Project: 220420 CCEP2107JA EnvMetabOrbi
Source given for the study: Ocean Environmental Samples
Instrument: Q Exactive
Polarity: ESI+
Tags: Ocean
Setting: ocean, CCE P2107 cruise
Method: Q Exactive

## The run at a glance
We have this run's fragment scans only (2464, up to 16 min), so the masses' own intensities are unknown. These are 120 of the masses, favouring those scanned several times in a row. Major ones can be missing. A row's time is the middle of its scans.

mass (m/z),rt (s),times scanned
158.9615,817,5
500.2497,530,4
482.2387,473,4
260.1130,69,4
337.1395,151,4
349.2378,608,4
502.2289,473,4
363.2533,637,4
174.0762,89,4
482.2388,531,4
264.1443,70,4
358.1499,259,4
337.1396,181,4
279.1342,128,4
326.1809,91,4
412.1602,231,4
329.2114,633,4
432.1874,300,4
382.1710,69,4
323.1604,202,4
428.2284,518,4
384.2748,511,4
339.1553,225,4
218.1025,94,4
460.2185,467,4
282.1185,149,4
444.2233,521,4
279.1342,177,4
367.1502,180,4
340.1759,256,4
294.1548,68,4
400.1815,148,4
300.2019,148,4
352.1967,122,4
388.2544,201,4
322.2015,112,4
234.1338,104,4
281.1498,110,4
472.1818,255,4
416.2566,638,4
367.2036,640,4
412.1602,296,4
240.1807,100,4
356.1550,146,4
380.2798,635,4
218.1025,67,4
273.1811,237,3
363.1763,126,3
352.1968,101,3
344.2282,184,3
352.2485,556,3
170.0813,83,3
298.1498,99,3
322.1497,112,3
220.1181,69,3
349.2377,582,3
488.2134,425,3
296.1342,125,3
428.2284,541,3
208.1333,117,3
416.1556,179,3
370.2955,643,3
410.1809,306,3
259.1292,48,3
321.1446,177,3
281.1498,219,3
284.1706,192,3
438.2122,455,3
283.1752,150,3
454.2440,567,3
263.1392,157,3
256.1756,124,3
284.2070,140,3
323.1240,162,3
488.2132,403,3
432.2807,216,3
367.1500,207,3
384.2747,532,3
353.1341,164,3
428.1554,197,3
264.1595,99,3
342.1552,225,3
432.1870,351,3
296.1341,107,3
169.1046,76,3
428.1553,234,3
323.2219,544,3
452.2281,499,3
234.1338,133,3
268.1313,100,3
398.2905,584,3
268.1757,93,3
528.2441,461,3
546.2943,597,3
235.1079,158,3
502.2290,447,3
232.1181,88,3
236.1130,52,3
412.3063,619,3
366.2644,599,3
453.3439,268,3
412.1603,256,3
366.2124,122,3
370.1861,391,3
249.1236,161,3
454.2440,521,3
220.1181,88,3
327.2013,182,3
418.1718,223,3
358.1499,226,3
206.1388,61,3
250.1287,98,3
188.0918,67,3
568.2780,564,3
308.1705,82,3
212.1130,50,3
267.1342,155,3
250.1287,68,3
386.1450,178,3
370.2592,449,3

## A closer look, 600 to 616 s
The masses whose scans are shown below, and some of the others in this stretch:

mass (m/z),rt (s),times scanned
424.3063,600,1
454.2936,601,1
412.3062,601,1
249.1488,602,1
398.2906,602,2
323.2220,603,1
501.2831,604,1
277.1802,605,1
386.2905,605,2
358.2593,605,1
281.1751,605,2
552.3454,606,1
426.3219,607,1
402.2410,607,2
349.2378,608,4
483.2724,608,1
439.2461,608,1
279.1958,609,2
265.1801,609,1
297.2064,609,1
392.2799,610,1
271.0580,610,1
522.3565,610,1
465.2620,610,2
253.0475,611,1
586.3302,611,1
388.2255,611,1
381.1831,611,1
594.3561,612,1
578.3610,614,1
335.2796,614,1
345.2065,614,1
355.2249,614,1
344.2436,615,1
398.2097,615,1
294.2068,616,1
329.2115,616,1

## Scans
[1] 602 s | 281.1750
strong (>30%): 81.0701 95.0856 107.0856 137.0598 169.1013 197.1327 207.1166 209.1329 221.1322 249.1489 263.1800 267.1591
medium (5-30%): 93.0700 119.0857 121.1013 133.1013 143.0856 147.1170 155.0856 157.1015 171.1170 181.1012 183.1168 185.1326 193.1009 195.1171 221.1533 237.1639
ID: The ion is C16H25O4+.
Peak formulas, by exact mass: 81.0701: C6H9+; 93.0700: C7H9+ (C9H16O4 lost); 95.0856: C7H11+ (C9H14O4 lost); 107.0856: C8H11+ (C8H14O4 lost); 119.0857: C9H11+ (C7H14O4 lost); 121.1013: C9H13+ (C7H12O4 lost); 133.1013: C10H13+ (C6H12O4 lost); 137.0598: C8H9O2+ (C8H16O2 lost); 143.0856: C11H11+; 147.1170: C11H15+ (C5H10O4 lost); 169.1013: C13H13+; 171.1170: C13H15+; 181.1012: C14H13+; 183.1168: C14H15+; 185.1326: C14H17+; 193.1009: C15H13+; 195.1171: C15H15+; 197.1327: C15H17+; 209.1329: C16H17+; 221.1533: C14H21O2+ (C2H4O2 lost); 249.1489: C15H21O3+ (CH4O lost); 267.1591: C15H23O4+ (CH2 lost)

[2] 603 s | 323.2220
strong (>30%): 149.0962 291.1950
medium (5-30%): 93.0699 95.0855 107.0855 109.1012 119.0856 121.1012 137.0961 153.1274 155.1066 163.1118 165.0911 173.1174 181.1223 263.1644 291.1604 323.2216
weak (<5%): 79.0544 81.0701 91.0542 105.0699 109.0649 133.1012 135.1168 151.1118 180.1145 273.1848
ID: A weak lead: FA 18:4;O2 methyl ester, C19H30O4, [M+H]+.
Peak formulas, by exact mass: 93.0699: C7H9+; 95.0855: C7H11+; 107.0855: C8H11+; 109.0649: C7H9O+; 109.1012: C8H13+; 119.0856: C9H11+; 121.1012: C9H13+; 137.0961: C9H13O+ (C10H18O3 lost); 149.0962: C10H13O+ (C9H18O3 lost); 151.1118: C10H15O+ (C9H16O3 lost); 153.1274: C10H17O+ (C9H14O3 lost); 155.1066: C9H15O2+ (C10H16O2 lost); 163.1118: C11H15O+ (C8H16O3 lost); 165.0911: C10H13O2+ (C9H18O2 lost); 173.1174: C9H17O3+ (C10H14O lost); 181.1223: C11H17O2+ (C8H14O2 lost); 263.1644: C16H23O3+ (C3H8O lost); 291.1950: C18H27O3+ (CH4O lost); 323.2216: C19H31O4+ (precursor)

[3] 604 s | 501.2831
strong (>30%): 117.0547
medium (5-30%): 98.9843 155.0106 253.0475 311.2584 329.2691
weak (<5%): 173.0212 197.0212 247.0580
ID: A weak lead: LPG 16:0;O, C22H45O10P, [M+H]+.
Peak formulas, by exact mass: 98.9843: H4O4P+; 117.0547: C5H9O3+; 155.0106: C3H8O5P+; 173.0212: C3H10O6P+; 197.0212: C5H10O6P+; 253.0475: C8H14O7P+; 311.2584: C19H35O3+; 329.2691: C19H37O4+ (C3H9O6P lost)

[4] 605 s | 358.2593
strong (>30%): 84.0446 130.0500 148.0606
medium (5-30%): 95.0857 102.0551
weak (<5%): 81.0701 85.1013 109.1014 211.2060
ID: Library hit: CCCCCCCCCCCCCC(=O)NC(CCC(=O)O)C(=O)O; C19H35NO5; [M+H]+. The spectrum does not place double bonds or branches.
Peak formulas, by exact mass: 81.0701: C6H9+; 84.0446: C4H6NO+; 85.1013: C6H13+; 95.0857: C7H11+; 102.0551: C4H8NO2+; 109.1014: C8H13+; 130.0500: C5H8NO3+; 148.0606: C5H10NO4+; 211.2060: C14H27O+ (C5H9NO4 lost)

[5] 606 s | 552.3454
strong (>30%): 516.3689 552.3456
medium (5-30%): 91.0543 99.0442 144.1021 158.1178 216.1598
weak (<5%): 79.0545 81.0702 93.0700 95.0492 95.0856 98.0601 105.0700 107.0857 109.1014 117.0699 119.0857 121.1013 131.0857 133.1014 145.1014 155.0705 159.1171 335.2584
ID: Mass differences fit HCl to 516.3689. Fragments with one fitting formula: 158.1178 C8H16NO2+, 144.1021 C7H14NO2+, 105.0700 C8H9+, 99.0442 C5H7O2+, 93.0700 C7H9+, 91.0543 C7H7+, 79.0545 C6H7+.

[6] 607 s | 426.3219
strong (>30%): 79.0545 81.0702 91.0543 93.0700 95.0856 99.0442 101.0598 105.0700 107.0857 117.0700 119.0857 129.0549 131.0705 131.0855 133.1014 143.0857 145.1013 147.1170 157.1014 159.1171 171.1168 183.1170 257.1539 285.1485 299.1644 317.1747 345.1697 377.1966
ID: Likely formula C24H40O5 ([M+NH4]+, ion C24H44NO5+).
Peak formulas, by exact mass: 79.0545: C6H7+; 81.0702: C6H9+; 91.0543: C7H7+; 93.0700: C7H9+; 95.0856: C7H11+; 99.0442: C5H7O2+; 101.0598: C5H9O2+; 105.0700: C8H9+; 107.0857: C8H11+; 117.0700: C9H9+; 119.0857: C9H11+; 129.0549: C6H9O3+; 131.0705: C6H11O3+; 131.0855: C10H11+; 133.1014: C10H13+; 143.0857: C11H11+; 145.1013: C11H13+; 147.1170: C11H15+; 157.1014: C12H13+; 159.1171: C12H15+; 171.1168: C13H15+; 183.1170: C14H15+

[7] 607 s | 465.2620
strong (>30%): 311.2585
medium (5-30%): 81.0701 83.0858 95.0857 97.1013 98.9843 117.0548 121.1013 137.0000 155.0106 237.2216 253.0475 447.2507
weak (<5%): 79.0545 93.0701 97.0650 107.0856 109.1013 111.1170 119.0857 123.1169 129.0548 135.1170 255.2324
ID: Tentative composition C22H42O8P+.
Peak formulas, by exact mass: 81.0701: C6H9+; 83.0858: C6H11+; 93.0701: C7H9+; 95.0857: C7H11+; 97.1013: C7H13+; 98.9843: H4O4P+; 107.0856: C8H11+; 117.0548: C5H9O3+; 121.1013: C9H13+; 135.1170: C10H15+; 137.0000: C3H6O4P+; 155.0106: C3H8O5P+; 237.2216: C16H29O+; 253.0475: C8H14O7P+; 311.2585: C19H35O3+ (C3H7O5P lost); 447.2507: C22H40O7P+ (H2O lost)

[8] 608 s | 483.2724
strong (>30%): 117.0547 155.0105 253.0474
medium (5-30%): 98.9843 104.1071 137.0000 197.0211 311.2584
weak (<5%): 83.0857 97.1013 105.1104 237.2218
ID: Elutes with scan 3, and the two masses fit one molecule, C22H45O10P, as [M+H]+ there and [M+H-H2O]+ here. From this scan alone: Lipid LPG 16:1 (C22H43O9P, [M+H]+); chains and positions are not fixed.
Peak formulas, by exact mass: 98.9843: H4O4P+; 117.0547: C5H9O3+; 137.0000: C3H6O4P+; 155.0105: C3H8O5P+; 197.0211: C5H10O6P+; 253.0474: C8H14O7P+; 311.2584: C19H35O3+ (C3H9O6P lost)

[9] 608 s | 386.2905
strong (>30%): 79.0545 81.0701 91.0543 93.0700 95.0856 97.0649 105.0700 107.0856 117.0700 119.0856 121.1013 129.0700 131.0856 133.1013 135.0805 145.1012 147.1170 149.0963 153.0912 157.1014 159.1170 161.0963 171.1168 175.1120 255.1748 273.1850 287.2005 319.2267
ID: The ion is C21H40NO5+.
Peak formulas, by exact mass: 79.0545: C6H7+; 81.0701: C6H9+; 91.0543: C7H7+; 93.0700: C7H9+; 95.0856: C7H11+; 97.0649: C6H9O+; 105.0700: C8H9+; 107.0856: C8H11+; 117.0700: C9H9+; 119.0856: C9H11+; 121.1013: C9H13+; 129.0700: C10H9+; 131.0856: C10H11+; 133.1013: C10H13+; 135.0805: C9H11O+; 145.1012: C11H13+; 147.1170: C11H15+; 149.0963: C10H13O+; 153.0912: C9H13O2+; 157.1014: C12H13+; 159.1170: C12H15+; 161.0963: C11H13O+; 171.1168: C13H15+; 175.1120: C12H15O+; 255.1748: C18H23O+; 273.1850: C18H25O2+; 287.2005: C19H27O2+; 319.2267: C20H31O3+

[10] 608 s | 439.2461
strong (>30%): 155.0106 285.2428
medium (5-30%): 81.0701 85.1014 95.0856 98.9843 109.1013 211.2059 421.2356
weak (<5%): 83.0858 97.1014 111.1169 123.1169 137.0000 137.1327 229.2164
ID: The ion is C20H40O8P+.
Peak formulas, by exact mass: 81.0701: C6H9+; 85.1014: C6H13+; 95.0856: C7H11+; 98.9843: H4O4P+; 109.1013: C8H13+; 123.1169: C9H15+; 137.0000: C3H6O4P+; 155.0106: C3H8O5P+; 211.2059: C14H27O+; 285.2428: C17H33O3+ (C3H7O5P lost); 421.2356: C20H38O7P+ (H2O lost)

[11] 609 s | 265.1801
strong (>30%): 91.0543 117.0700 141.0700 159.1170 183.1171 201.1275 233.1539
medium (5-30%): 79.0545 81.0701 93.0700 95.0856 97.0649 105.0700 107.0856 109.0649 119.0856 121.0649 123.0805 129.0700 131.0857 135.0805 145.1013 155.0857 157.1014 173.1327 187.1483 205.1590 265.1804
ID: The ion is C16H25O3+.
Peak formulas, by exact mass: 79.0545: C6H7+ (C10H18O3 lost); 81.0701: C6H9+ (C10H16O3 lost); 91.0543: C7H7+ (C9H18O3 lost); 93.0700: C7H9+ (C9H16O3 lost); 95.0856: C7H11+ (C9H14O3 lost); 97.0649: C6H9O+ (C10H16O2 lost); 105.0700: C8H9+ (C8H16O3 lost); 107.0856: C8H11+ (C8H14O3 lost); 109.0649: C7H9O+ (C9H16O2 lost); 117.0700: C9H9+ (C7H16O3 lost); 119.0856: C9H11+ (C7H14O3 lost); 121.0649: C8H9O+ (C8H16O2 lost); 123.0805: C8H11O+ (C8H14O2 lost); 129.0700: C10H9+; 131.0857: C10H11+ (C6H14O3 lost); 135.0805: C9H11O+ (C7H14O2 lost); 141.0700: C11H9+; 145.1013: C11H13+ (C5H12O3 lost); 159.1170: C12H15+ (C4H10O3 lost); 173.1327: C13H17+ (C3H8O3 lost); 183.1171: C14H15+; 187.1483: C14H19+ (C2H6O3 lost); 201.1275: C14H17O+; 205.1590: C14H21O+ (C2H4O2 lost); 233.1539: C15H21O2+ (CH4O lost); 265.1804: C16H25O3+ (precursor)

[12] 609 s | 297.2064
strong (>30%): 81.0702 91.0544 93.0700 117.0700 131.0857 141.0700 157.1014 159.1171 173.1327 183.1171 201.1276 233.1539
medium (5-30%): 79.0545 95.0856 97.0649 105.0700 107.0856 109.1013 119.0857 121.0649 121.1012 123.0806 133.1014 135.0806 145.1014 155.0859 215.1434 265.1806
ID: Likely formula C17H28O4 ([M+H]+, ion C17H29O4+).
Peak formulas, by exact mass: 79.0545: C6H7+; 81.0702: C6H9+; 91.0544: C7H7+; 93.0700: C7H9+; 95.0856: C7H11+; 97.0649: C6H9O+; 105.0700: C8H9+ (C9H20O4 lost); 107.0856: C8H11+ (C9H18O4 lost); 109.1013: C8H13+ (C9H16O4 lost); 117.0700: C9H9+; 119.0857: C9H11+ (C8H18O4 lost); 121.0649: C8H9O+ (C9H20O3 lost); 121.1012: C9H13+ (C8H16O4 lost); 123.0806: C8H11O+ (C9H18O3 lost); 131.0857: C10H11+; 133.1014: C10H13+ (C7H16O4 lost); 135.0806: C9H11O+ (C8H18O3 lost); 141.0700: C11H9+; 145.1014: C11H13+; 155.0859: C12H11+; 157.1014: C12H13+; 159.1171: C12H15+; 183.1171: C14H15+; 201.1276: C14H17O+; 215.1434: C15H19O+; 233.1539: C15H21O2+; 265.1806: C16H25O3+ (CH4O lost)
Ranked candidates for C17H28O4 [M+H]+: COC(=O)CCCC=CCC=CCC=CCC(OC)OC (in silico), p=0.15; not listed, p=0.85

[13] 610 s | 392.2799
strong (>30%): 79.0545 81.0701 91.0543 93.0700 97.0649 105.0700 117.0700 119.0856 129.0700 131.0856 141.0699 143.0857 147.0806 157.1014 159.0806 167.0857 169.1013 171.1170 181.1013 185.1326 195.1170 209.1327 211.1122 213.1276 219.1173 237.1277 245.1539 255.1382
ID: The ion is C23H38NO4+.
Peak formulas, by exact mass: 79.0545: C6H7+; 81.0701: C6H9+; 91.0543: C7H7+; 93.0700: C7H9+; 97.0649: C6H9O+; 105.0700: C8H9+; 117.0700: C9H9+; 119.0856: C9H11+; 129.0700: C10H9+; 131.0856: C10H11+; 141.0699: C11H9+; 143.0857: C11H11+; 147.0806: C10H11O+; 157.1014: C12H13+; 159.0806: C11H11O+; 167.0857: C13H11+; 169.1013: C13H13+; 171.1170: C13H15+; 181.1013: C14H13+; 185.1326: C14H17+; 195.1170: C15H15+; 209.1327: C16H17+; 211.1122: C15H15O+; 213.1276: C15H17O+; 245.1539: C16H21O2+ (C7H17NO2 lost)

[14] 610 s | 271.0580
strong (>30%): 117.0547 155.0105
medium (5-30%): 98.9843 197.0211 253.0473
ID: Candidate ion formulas, none certain: C8H16O8P+ 0.70; C13H12NaO5+ 0.13; C9H16ClO7+ 0.12. Assuming C8H16O8P+: assigned ions: 253.0473 C8H14O7P+, 197.0211 C5H10O6P+, 155.0105 C3H8O5P+, 117.0547 C5H9O3+, 98.9843 H4O4P+.

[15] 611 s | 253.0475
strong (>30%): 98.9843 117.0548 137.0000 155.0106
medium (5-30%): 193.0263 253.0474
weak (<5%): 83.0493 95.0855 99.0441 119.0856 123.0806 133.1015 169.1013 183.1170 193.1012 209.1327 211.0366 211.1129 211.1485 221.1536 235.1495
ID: Candidate ion formulas, none certain: C8H14O7P+ 0.48; C13H10NaO4+ 0.10. Fragments with one fitting formula: 117.0548 C5H9O3+.

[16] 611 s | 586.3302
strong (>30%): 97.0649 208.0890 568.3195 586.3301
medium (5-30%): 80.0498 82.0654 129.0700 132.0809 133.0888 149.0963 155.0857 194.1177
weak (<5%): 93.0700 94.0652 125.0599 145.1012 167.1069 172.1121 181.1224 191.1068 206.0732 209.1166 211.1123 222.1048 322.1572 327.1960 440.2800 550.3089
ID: Candidate ion formulas, none certain: C33H49NO6P+ 0.82; C32H48N3O5S+ 0.15. Assuming C33H49NO6P+: fragments: 568.3195 C33H47NO5P+, 550.3089 C33H45NO4P+, 327.1960 C21H27O3+, 322.1572 C17H25NO3P+, 211.1123 C15H15O+, 209.1166 C12H17O3+, 194.1177 C11H16NO2+, 191.1068 C12H15O2+, 181.1224 C11H17O2+, 172.1121 C12H14N+, 167.1069 C10H15O2+, 155.0857 C12H11+, 149.0963 C10H13O+, 145.1012 C11H13+, 132.0809 C9H10N+, 129.0700 C10H9+, 125.0599 C7H9O2+, 97.0649 C6H9O+, 94.0652 C6H8N+, 93.0700 C7H9+, 82.0654 C5H8N+, 80.0498 C5H6N+. Mass differences fit H2O to 568.3195.

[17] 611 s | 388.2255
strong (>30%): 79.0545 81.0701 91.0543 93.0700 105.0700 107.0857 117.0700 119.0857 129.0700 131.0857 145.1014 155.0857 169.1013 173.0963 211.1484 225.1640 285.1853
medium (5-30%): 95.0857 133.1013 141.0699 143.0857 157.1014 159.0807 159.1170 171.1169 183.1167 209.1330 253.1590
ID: Fragments with one fitting formula: 171.1169 C13H15+, 169.1013 C13H13+, 159.1170 C12H15+, 157.1014 C12H13+, 155.0857 C12H11+, 145.1014 C11H13+, 143.0857 C11H11+, 141.0699 C11H9+, 133.1013 C10H13+, 131.0857 C10H11+, 129.0700 C10H9+, 119.0857 C9H11+, 117.0700 C9H9+, 107.0857 C8H11+, 105.0700 C8H9+, 95.0857 C7H11+, 93.0700 C7H9+, 91.0543 C7H7+, 81.0701 C6H9+, 79.0545 C6H7+.

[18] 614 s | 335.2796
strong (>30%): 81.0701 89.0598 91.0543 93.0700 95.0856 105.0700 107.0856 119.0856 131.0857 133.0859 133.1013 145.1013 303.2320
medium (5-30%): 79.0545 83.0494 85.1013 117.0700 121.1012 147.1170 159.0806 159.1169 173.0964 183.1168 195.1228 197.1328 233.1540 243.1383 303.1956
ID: Likely formula C18H38O5 ([M+H]+, ion C18H39O5+). Likely class: Organooxygen compounds.
Peak formulas, by exact mass: 79.0545: C6H7+; 81.0701: C6H9+; 83.0494: C5H7O+; 85.1013: C6H13+; 91.0543: C7H7+; 93.0700: C7H9+; 95.0856: C7H11+; 105.0700: C8H9+; 107.0856: C8H11+; 117.0700: C9H9+; 119.0856: C9H11+; 121.1012: C9H13+; 131.0857: C10H11+; 133.1013: C10H13+; 145.1013: C11H13+; 147.1170: C11H15+; 159.1169: C12H15+; 195.1228: C8H19O5+ (C10H20 lost)
Ranked candidates for C18H38O5 [M+H]+: 2-[2-[2-(2-decoxyethoxy)ethoxy]ethoxy]ethanol, CCCCCCCCCCOCCOCCOCCOCCO, p=0.17; not listed, p=0.83

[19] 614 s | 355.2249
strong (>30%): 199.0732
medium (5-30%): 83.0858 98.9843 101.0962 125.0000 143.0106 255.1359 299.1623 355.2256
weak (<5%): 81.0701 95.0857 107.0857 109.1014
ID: Likely formula C16H35O6P ([M+H]+, ion C16H36O6P+).
Peak formulas, by exact mass: 83.0858: C6H11+; 98.9843: H4O4P+; 101.0962: C6H13O+; 125.0000: C2H6O4P+; 143.0106: C2H8O5P+; 199.0732: C6H16O5P+ (C10H20O lost); 255.1359: C10H24O5P+ (C6H12O lost); 299.1623: C12H28O6P+ (C4H8 lost); 355.2256: C16H36O6P+ (precursor)
Ranked candidates for C16H35O6P [M+H]+: CCCCOCCOP(=O)(OCCCC)OCCOCCCC (in silico), p=0.22; not listed, p=0.78

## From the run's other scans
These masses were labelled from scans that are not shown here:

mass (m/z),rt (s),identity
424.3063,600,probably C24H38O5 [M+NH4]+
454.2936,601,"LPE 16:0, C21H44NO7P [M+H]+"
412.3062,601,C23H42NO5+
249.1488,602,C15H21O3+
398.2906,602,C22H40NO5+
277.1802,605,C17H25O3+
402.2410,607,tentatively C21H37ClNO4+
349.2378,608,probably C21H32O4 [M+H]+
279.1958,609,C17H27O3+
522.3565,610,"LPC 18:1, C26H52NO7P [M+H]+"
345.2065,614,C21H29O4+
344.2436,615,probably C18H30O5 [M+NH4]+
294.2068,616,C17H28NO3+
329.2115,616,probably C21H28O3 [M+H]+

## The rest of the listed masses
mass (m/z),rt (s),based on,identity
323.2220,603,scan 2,"tentatively FA 18:4;O2 methyl ester, C19H30O4 [M+H]+"
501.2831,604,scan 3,"tentatively LPG 16:0;O, C22H45O10P [M+H]+"
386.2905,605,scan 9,C21H40NO5+
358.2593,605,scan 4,"putatively CCCCCCCCCCCCCC(=O)NC(CCC(=O)O)C(=O)O or an isomer, C19H35NO5 [M+H]+"
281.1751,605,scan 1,C16H25O4+
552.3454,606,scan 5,unlabelled
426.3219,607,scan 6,probably C24H40O5 [M+NH4]+
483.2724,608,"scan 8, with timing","LPG 16:1, C22H43O9P [M+H]+, though it may just be [M+H-H2O]+ of the molecule that gives 501.2831 (tentatively LPG 16:0;O)"
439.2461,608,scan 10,C20H40O8P+
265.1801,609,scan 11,C16H25O3+
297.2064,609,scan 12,probably C17H28O4 [M+H]+
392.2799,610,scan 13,C23H38NO4+
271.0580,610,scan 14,unlabelled
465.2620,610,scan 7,tentatively C22H42O8P+
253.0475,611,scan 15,unlabelled
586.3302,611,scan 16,unlabelled
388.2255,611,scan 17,unlabelled
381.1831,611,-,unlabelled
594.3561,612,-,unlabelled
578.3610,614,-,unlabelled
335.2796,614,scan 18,probably C18H38O5 [M+H]+
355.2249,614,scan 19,probably C16H35O6P [M+H]+
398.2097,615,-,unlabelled